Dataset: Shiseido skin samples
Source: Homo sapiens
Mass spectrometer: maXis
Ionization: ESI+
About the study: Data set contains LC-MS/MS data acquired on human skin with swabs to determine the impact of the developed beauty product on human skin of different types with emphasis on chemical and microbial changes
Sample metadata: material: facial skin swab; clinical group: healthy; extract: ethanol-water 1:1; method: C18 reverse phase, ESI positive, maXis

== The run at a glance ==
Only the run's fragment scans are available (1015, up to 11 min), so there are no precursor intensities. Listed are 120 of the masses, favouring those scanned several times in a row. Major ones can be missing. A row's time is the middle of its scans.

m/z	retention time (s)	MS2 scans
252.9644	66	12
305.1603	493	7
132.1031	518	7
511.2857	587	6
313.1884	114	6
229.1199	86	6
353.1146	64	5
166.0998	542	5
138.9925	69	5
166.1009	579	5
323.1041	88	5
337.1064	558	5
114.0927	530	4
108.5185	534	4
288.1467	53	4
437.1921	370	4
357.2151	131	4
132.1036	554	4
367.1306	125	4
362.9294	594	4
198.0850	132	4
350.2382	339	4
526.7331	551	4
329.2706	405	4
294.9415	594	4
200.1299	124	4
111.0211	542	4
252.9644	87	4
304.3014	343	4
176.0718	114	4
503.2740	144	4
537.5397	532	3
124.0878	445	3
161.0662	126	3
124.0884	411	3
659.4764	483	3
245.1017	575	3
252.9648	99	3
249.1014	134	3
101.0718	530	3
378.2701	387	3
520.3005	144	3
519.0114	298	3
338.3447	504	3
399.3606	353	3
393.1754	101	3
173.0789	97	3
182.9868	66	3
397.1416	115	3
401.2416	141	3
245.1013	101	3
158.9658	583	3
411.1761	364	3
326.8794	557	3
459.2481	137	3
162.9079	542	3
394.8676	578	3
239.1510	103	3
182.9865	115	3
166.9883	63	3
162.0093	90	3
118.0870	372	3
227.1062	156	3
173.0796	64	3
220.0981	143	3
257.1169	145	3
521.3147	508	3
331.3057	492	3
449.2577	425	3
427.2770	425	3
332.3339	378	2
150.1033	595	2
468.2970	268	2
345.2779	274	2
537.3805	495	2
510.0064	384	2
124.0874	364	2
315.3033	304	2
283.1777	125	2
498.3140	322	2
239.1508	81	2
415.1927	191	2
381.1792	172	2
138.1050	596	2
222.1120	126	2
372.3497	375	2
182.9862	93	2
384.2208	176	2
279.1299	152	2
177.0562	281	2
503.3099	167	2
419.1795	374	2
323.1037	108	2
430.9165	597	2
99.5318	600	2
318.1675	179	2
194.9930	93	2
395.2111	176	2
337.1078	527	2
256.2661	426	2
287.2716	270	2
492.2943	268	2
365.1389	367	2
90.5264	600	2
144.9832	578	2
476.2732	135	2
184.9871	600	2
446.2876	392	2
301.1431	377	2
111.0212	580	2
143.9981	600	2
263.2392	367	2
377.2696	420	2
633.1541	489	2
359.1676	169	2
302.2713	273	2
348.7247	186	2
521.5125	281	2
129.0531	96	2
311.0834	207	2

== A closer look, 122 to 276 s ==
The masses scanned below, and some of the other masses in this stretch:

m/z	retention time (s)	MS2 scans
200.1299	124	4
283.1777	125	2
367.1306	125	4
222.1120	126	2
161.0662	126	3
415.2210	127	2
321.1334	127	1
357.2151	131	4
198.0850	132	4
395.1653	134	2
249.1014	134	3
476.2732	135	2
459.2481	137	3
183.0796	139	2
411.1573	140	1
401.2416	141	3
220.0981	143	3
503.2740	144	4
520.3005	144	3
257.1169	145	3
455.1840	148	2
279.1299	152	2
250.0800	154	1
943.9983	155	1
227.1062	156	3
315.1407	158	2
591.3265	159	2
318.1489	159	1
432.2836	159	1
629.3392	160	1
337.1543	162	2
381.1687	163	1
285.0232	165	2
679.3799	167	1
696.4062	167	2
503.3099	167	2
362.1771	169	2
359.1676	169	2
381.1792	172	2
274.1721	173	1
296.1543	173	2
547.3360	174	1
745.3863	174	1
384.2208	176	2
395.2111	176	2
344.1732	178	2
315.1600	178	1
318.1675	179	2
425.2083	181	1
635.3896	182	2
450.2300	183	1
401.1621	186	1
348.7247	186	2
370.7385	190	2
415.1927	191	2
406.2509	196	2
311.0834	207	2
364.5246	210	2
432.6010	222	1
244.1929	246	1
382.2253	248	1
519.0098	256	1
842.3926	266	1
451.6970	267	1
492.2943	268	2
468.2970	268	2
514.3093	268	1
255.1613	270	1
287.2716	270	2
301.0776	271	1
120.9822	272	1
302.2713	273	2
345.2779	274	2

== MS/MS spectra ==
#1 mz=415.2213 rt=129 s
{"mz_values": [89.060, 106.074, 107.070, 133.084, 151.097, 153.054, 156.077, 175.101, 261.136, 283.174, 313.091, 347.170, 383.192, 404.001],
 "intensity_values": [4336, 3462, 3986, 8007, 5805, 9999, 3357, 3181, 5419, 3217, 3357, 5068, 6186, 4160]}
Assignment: Losses from the precursor: CH4O to 383.192. Fragments with one fitting formula: 107.070 C4H11O3+, 89.060 C4H9O2+. Often a marker: 89.060 (polyethylene glycol unit); isomers are possible. No confident formula. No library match.

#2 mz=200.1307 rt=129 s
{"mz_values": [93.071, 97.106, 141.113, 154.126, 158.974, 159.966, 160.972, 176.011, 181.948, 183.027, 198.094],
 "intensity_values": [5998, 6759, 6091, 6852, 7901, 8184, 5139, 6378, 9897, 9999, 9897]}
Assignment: Losses from the precursor: CH2O2 to 154.126. Tentative composition C10H18NO3+. A better scan would help confirm this. Some main peaks are unassigned, so the spectrum may be mixed.

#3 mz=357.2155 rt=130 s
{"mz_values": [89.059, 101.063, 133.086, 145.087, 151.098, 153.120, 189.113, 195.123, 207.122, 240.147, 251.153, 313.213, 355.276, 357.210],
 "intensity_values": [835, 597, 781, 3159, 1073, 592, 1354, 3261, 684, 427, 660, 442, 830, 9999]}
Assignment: Tentative composition C15H33O9+.

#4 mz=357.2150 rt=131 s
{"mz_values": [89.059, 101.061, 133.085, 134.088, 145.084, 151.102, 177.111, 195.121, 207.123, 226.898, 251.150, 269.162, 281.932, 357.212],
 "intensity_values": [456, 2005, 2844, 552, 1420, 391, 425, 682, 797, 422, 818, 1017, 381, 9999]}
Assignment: Tentative composition C15H33O9+.
Chance of each structure for C15H32O9 [M+H]+: 19% OCCOCCOCC(COCCOCCO)OCCOCCO; 11% 1,3-bis[2-[2-(2-hydroxyethoxy)ethoxy]ethoxy]propan-2-ol, OCCOCCOCCOCC(O)COCCOCCOCCO; 8% OCCOCCOCCOCCOCCOCCOCC(O)CO; 6% COC(O)COCCOCCOCCOCCOCCOCCO; 56% not listed

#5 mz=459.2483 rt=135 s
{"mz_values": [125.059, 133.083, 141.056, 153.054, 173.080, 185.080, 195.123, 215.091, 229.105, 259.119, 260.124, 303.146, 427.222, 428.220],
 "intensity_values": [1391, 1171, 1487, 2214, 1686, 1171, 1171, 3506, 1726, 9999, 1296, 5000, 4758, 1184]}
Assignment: Losses from the precursor: CH4O to 427.222. No confident formula. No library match.

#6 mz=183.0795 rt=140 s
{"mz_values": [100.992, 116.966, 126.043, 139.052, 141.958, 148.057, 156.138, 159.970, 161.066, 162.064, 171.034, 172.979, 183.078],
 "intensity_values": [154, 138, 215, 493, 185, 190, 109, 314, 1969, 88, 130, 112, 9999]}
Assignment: Reads as inorganic or metal-containing ion. A better scan would help confirm this.

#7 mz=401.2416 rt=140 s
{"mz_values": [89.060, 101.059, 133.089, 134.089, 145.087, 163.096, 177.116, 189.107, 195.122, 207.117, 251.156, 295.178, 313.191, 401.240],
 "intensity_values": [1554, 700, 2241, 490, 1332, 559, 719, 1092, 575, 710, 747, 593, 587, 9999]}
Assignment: Ion formula C17H37O10+; adduct and structure open. A better scan would help confirm this.

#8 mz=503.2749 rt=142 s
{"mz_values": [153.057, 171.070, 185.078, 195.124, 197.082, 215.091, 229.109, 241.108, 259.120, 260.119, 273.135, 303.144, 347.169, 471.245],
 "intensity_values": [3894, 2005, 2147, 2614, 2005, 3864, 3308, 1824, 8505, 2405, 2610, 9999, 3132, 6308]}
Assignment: Losses from the precursor: CH4O to 471.245. No confident formula. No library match.

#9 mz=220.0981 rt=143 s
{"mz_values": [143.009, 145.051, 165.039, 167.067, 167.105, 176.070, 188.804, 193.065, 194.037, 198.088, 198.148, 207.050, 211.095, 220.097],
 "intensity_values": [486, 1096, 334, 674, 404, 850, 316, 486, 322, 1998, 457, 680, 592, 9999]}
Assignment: Tentative composition C12H14NO3+. A better scan would help confirm this.

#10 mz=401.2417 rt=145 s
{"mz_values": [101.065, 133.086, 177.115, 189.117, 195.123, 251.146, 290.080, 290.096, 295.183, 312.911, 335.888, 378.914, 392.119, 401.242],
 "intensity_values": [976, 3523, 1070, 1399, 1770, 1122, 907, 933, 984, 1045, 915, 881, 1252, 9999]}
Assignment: Tentative composition C17H37O10+. A better scan would help confirm this.

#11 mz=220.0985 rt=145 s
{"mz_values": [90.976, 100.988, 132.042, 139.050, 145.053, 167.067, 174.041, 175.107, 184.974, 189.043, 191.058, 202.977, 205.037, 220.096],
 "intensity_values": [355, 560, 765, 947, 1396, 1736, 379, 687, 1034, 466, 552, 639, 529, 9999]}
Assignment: Tentative composition C12H14NO3+. A better scan would help confirm this.

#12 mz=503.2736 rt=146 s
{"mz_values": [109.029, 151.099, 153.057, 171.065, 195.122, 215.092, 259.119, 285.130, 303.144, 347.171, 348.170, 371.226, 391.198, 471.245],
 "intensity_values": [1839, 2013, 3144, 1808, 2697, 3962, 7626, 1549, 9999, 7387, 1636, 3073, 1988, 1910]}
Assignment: Losses from the precursor: CH4O to 471.245. No confident formula. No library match.

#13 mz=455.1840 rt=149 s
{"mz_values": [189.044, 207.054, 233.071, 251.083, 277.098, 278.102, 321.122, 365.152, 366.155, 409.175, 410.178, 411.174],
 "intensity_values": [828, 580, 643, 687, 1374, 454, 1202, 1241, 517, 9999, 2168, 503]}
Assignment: Reads as metal adduct ion.

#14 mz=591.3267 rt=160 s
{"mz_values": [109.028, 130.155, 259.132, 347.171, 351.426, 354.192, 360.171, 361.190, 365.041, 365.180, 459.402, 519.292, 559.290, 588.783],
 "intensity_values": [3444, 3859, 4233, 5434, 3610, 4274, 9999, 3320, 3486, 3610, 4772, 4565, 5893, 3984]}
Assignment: Formula candidates: C31H47N2O9+, score 0.12. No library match.

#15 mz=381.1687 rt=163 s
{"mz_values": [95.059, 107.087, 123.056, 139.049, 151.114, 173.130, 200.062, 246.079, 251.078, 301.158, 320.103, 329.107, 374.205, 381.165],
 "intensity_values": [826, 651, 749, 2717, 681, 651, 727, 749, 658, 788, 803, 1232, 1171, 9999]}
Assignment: Fragments with one fitting formula: 151.114 C10H15O+, 107.087 C8H11+. No confident formula. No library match.

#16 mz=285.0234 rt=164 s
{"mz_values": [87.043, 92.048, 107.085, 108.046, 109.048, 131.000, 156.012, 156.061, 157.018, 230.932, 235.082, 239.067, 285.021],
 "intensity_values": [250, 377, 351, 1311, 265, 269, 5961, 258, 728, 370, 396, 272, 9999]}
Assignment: Likely Sulfachloropyridazine, Nc1ccc(S(=O)(=O)Nc2ccc(Cl)nn2)cc1 (C10H9ClN4O2S, [M+H]+).
Chance of each structure for C10H9ClN4O2S [M+H]+: 77% Sulfachloropyridazine, Nc1ccc(S(=O)(=O)Nc2ccc(Cl)nn2)cc1; 11% Sulfaclozine, Nc1ccc(S(=O)(=O)Nc2cncc(Cl)n2)cc1; 12% not listed

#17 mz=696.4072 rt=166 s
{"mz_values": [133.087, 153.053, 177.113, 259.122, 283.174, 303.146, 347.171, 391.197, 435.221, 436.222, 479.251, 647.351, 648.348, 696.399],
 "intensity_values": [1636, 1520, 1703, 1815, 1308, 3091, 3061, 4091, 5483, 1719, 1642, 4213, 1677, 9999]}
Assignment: Formula candidates: C33H63NO12P+, score 0.10. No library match.

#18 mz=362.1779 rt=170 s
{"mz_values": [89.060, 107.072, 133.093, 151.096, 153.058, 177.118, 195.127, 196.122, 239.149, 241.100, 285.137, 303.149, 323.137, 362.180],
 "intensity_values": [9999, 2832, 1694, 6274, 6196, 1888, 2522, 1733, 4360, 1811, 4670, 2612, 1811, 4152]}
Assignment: Fragments with one fitting formula: 89.060 C4H9O2+. Often a marker: 89.060 (polyethylene glycol unit); isomers are possible. No confident formula. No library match.

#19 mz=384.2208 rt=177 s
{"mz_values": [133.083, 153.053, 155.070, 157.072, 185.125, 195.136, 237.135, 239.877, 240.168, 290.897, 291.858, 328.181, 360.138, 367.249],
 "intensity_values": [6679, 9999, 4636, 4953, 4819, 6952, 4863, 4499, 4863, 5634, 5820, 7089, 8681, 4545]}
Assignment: No confident formula. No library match.

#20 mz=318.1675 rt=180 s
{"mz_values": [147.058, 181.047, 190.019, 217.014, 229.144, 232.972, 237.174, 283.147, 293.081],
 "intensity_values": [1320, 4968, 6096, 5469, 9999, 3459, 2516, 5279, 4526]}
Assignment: Tentative composition C16H25NNaO4+. Another ion of the same compound would help confirm this.

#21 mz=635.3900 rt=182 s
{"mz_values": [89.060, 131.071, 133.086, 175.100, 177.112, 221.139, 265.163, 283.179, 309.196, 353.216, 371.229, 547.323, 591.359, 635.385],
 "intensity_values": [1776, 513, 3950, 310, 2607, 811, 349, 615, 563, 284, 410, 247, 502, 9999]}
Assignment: [M+H]+ of C28H58O15; best candidate, uncertain: HO-PEG14-OH, OCCOCCOCCOCCOCCOCCOCCOCCOCCOCCOCCOCCOCCOCCO.
Chance of each structure for C28H58O15 [M+H]+: 66% HO-PEG14-OH, OCCOCCOCCOCCOCCOCCOCCOCCOCCOCCOCCOCCOCCOCCO; 34% not listed

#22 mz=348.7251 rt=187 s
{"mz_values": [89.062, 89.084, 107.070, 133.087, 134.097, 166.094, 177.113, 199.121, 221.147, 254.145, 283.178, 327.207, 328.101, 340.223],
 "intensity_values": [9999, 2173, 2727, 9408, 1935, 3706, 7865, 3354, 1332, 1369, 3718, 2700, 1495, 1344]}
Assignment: Fragments with one fitting formula: 107.070 C4H11O3+, 89.062 C4H9O2+. Often a marker: 89.062 (polyethylene glycol unit); isomers are possible. No confident formula. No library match.

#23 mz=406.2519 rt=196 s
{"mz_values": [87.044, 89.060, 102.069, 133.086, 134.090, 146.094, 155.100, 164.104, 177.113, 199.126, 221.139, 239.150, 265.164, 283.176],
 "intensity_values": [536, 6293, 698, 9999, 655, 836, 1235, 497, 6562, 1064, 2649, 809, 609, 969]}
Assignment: Fragments with one fitting formula: 89.060 C4H9O2+, 87.044 C4H7O2+. Often a marker: 89.060 (polyethylene glycol unit); isomers are possible. No confident formula. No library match.

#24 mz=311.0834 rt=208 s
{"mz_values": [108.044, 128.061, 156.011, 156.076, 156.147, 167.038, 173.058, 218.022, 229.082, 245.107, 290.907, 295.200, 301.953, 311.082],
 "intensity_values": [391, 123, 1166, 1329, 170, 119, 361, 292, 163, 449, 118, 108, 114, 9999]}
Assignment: Likely Sulfadimethoxine, COc1cc(NS(=O)(=O)c2ccc(N)cc2)nc(OC)n1 (C12H14N4O4S, [M+H]+).
Chance of each structure for C12H14N4O4S [M+H]+: 77% Sulfadimethoxine, COc1cc(NS(=O)(=O)c2ccc(N)cc2)nc(OC)n1; 7% Sulfadoxine, COc1ncnc(NS(=O)(=O)c2ccc(N)cc2)c1OC; 6% sulphamoprine, COc1cc(OC)nc(NS(=O)(=O)c2ccc(N)cc2)n1; 10% not listed

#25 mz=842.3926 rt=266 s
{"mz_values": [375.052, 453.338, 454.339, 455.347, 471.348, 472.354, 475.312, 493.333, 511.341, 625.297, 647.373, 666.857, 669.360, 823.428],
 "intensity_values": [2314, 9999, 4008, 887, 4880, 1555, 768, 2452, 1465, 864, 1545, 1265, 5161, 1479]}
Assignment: No confident formula. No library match.

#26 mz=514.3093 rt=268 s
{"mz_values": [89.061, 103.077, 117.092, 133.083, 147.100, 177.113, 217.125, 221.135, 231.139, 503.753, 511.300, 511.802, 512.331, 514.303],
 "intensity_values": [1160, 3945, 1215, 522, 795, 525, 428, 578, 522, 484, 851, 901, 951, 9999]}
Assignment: Fragments with one fitting formula: 89.061 C4H9O2+. Often a marker: 89.061 (polyethylene glycol unit); isomers are possible. No confident formula. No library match.

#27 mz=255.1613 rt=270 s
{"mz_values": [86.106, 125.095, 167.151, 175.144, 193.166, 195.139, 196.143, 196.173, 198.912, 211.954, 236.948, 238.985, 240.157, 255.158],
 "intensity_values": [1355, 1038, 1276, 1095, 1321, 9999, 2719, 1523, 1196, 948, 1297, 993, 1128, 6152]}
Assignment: Losses from the precursor: C2H4O2 to 195.139. Tentative composition C14H23O4+. A better scan would help confirm this.

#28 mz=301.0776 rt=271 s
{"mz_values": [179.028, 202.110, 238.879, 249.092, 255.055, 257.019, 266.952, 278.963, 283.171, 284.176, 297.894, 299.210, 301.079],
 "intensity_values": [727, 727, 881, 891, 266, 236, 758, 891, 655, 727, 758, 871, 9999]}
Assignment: Tentative composition C18H15NaOP+. Another ion of the same compound would help confirm this.

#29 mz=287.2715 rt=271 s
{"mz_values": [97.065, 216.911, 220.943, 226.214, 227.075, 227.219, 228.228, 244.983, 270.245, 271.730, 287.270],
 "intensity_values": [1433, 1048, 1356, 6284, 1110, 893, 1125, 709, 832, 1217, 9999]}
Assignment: Losses from the precursor: NH3 to 270.245. Likely formula C16H34N2O2 ([M+H]+, ion C16H35N2O2+). A better scan would help confirm this.
Chance of each structure for C16H34N2O2 [M+H]+: 32% N-[2-(2-hydroxyethylamino)ethyl]dodecanamide, CCCCCCCCCCCC(=O)NCCNCCO; 68% not listed

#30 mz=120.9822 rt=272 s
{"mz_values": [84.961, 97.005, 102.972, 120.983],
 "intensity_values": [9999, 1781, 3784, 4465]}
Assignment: Reads as inorganic or metal-containing ion. A better scan would help confirm this.

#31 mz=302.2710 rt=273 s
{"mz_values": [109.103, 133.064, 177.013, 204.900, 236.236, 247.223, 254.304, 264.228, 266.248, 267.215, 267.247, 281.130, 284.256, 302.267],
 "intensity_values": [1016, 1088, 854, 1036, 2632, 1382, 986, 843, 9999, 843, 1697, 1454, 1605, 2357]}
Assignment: Losses from the precursor: 2 H2O to 266.248. Tentative composition C17H36NO3+.
Chance of each structure for C17H35NO3 [M+H]+: 8% 2-dodecyl-5-(hydroxymethyl)pyrrolidine-3,4-diol, CCCCCCCCCCCCC1NC(CO)C(O)C1O; 4% 2-(hydroxymethyl)-6-undecylpiperidine-3,4-diol, CCCCCCCCCCCC1CC(O)C(O)C(CO)N1; 3% 2-(1-hydroxytridecyl)pyrrolidine-3,4-diol, CCCCCCCCCCCCC(O)C1NCC(O)C1O; 85% not listed

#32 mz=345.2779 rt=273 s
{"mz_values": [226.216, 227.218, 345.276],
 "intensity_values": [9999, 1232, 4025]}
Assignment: Tentative composition C18H37N2O4+. A better scan would help confirm this.
Chance of each structure for C18H36N2O4 [M+H]+: 32% CCCCCCCCCCCC(=O)NCCN(CCO)CC(=O)O; 68% not listed

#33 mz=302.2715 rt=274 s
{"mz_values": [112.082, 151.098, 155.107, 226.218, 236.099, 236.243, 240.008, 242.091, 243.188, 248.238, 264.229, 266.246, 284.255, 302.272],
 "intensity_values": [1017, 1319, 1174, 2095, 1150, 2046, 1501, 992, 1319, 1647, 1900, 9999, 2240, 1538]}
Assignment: Losses from the precursor: 3 H2O to 248.238. Likely formula C17H35NO3 ([M+H]+, ion C17H36NO3+). A better scan would help confirm this.

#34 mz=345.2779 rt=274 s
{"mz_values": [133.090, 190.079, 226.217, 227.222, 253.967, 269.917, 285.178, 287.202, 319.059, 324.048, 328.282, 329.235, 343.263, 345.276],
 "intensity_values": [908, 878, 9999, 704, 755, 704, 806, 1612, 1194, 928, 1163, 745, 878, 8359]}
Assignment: Tentative composition C18H37N2O4+. A better scan would help confirm this.
Chance of each structure for C18H36N2O4 [M+H]+: 30% CCCCCCCCCCCC(=O)NCCN(CCO)CC(=O)O; 3% N-[2-[2-(2-amino-2-oxoethoxy)ethoxy]ethyl]dodecanamide, CCCCCCCCCCCC(=O)NCCOCCOCC(N)=O; 67% not listed

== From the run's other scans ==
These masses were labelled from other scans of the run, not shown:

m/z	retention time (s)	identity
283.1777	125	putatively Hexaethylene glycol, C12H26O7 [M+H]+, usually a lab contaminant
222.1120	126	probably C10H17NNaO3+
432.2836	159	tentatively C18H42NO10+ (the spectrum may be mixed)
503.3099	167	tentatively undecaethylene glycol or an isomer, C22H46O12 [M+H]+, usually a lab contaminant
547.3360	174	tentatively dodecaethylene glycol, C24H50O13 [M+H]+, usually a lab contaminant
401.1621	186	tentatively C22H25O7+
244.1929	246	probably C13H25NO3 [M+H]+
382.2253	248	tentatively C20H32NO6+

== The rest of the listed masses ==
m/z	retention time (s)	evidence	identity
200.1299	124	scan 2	tentatively C10H18NO3+ (the spectrum may be mixed)
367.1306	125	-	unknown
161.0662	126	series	probably a PEG-type polymer or detergent, in a series 44.026 Da apart in neutral mass
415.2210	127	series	probably a PEG-type polymer or detergent, in a series 44.026 Da apart in neutral mass
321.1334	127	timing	probably [M+K]+ of the molecule that gives 283.1777 (putatively Hexaethylene glycol), usually a lab contaminant
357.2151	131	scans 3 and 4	tentatively C15H33O9+
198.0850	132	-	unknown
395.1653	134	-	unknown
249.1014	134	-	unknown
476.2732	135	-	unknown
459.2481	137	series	probably a PEG-type polymer or detergent, in a series 44.026 Da apart in neutral mass
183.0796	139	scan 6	probably an inorganic or metal-containing ion, in a PEG-type series, so probably a contaminant
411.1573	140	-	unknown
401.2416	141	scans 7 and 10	probably C17H37O10+
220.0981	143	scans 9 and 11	tentatively C12H14NO3+
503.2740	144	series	probably a PEG-type polymer or detergent, in a series 44.026 Da apart in neutral mass
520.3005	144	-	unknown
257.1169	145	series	probably a PEG-type polymer or detergent, in a series 44.026 Da apart in neutral mass
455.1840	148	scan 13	probably a metal adduct ion
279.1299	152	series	probably a PEG-type polymer or detergent, in a series 44.026 Da apart in neutral mass
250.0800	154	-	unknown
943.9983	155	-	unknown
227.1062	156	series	probably a PEG-type polymer or detergent, in a series 44.026 Da apart in neutral mass
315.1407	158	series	probably a PEG-type polymer or detergent, in a series 44.026 Da apart in neutral mass
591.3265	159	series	probably a PEG-type polymer or detergent, in a series 44.026 Da apart in neutral mass
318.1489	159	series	probably a PEG-type polymer or detergent, in a series 44.026 Da apart in neutral mass
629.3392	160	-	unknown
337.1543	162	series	probably a PEG-type polymer or detergent, in a series 44.026 Da apart in neutral mass
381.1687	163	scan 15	unknown
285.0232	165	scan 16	likely Sulfachloropyridazine, C10H9ClN4O2S [M+H]+, often an added standard
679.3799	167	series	probably a PEG-type polymer or detergent, in a series 44.026 Da apart in neutral mass
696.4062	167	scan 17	unknown
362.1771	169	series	probably a PEG-type polymer or detergent, in a series 44.026 Da apart in neutral mass
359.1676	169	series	probably a PEG-type polymer or detergent, in a series 44.026 Da apart in neutral mass
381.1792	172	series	probably a PEG-type polymer or detergent, in a series 44.026 Da apart in neutral mass
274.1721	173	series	probably a PEG-type polymer or detergent, in a series 44.026 Da apart in neutral mass
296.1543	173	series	probably a PEG-type polymer or detergent, in a series 44.026 Da apart in neutral mass
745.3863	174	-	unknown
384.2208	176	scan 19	unknown
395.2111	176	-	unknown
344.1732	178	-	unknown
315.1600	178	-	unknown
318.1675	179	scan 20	tentatively C16H25NNaO4+, in a PEG-type series, so probably a contaminant
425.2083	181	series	probably a PEG-type polymer or detergent, in a series 44.026 Da apart in neutral mass
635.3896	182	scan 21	tentatively HO-PEG14-OH, C28H58O15 [M+H]+, usually a lab contaminant
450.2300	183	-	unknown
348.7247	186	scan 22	unknown
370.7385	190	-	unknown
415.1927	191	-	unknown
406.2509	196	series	probably a PEG-type polymer or detergent, in a series 44.026 Da apart in neutral mass
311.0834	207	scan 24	likely Sulfadimethoxine, C12H14N4O4S [M+H]+, often an added standard
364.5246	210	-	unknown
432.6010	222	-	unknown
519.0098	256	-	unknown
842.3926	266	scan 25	unknown
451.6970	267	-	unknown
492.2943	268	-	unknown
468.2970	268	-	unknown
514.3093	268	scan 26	unknown
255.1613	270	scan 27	tentatively C14H23O4+
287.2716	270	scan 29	probably C16H34N2O2 [M+H]+
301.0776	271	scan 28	tentatively C18H15NaOP+
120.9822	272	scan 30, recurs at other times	probably an inorganic or metal-containing ion (perhaps background, or a peak's tail)
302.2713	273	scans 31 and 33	probably C17H35NO3 [M+H]+
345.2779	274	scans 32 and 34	tentatively C18H37N2O4+

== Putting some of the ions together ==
- At 125 s, 2 masses probably come from one molecule, putatively Hexaethylene glycol (C12H26O7), usually a lab contaminant: 283.1777 [M+H]+ and 321.1334 [M+K]+.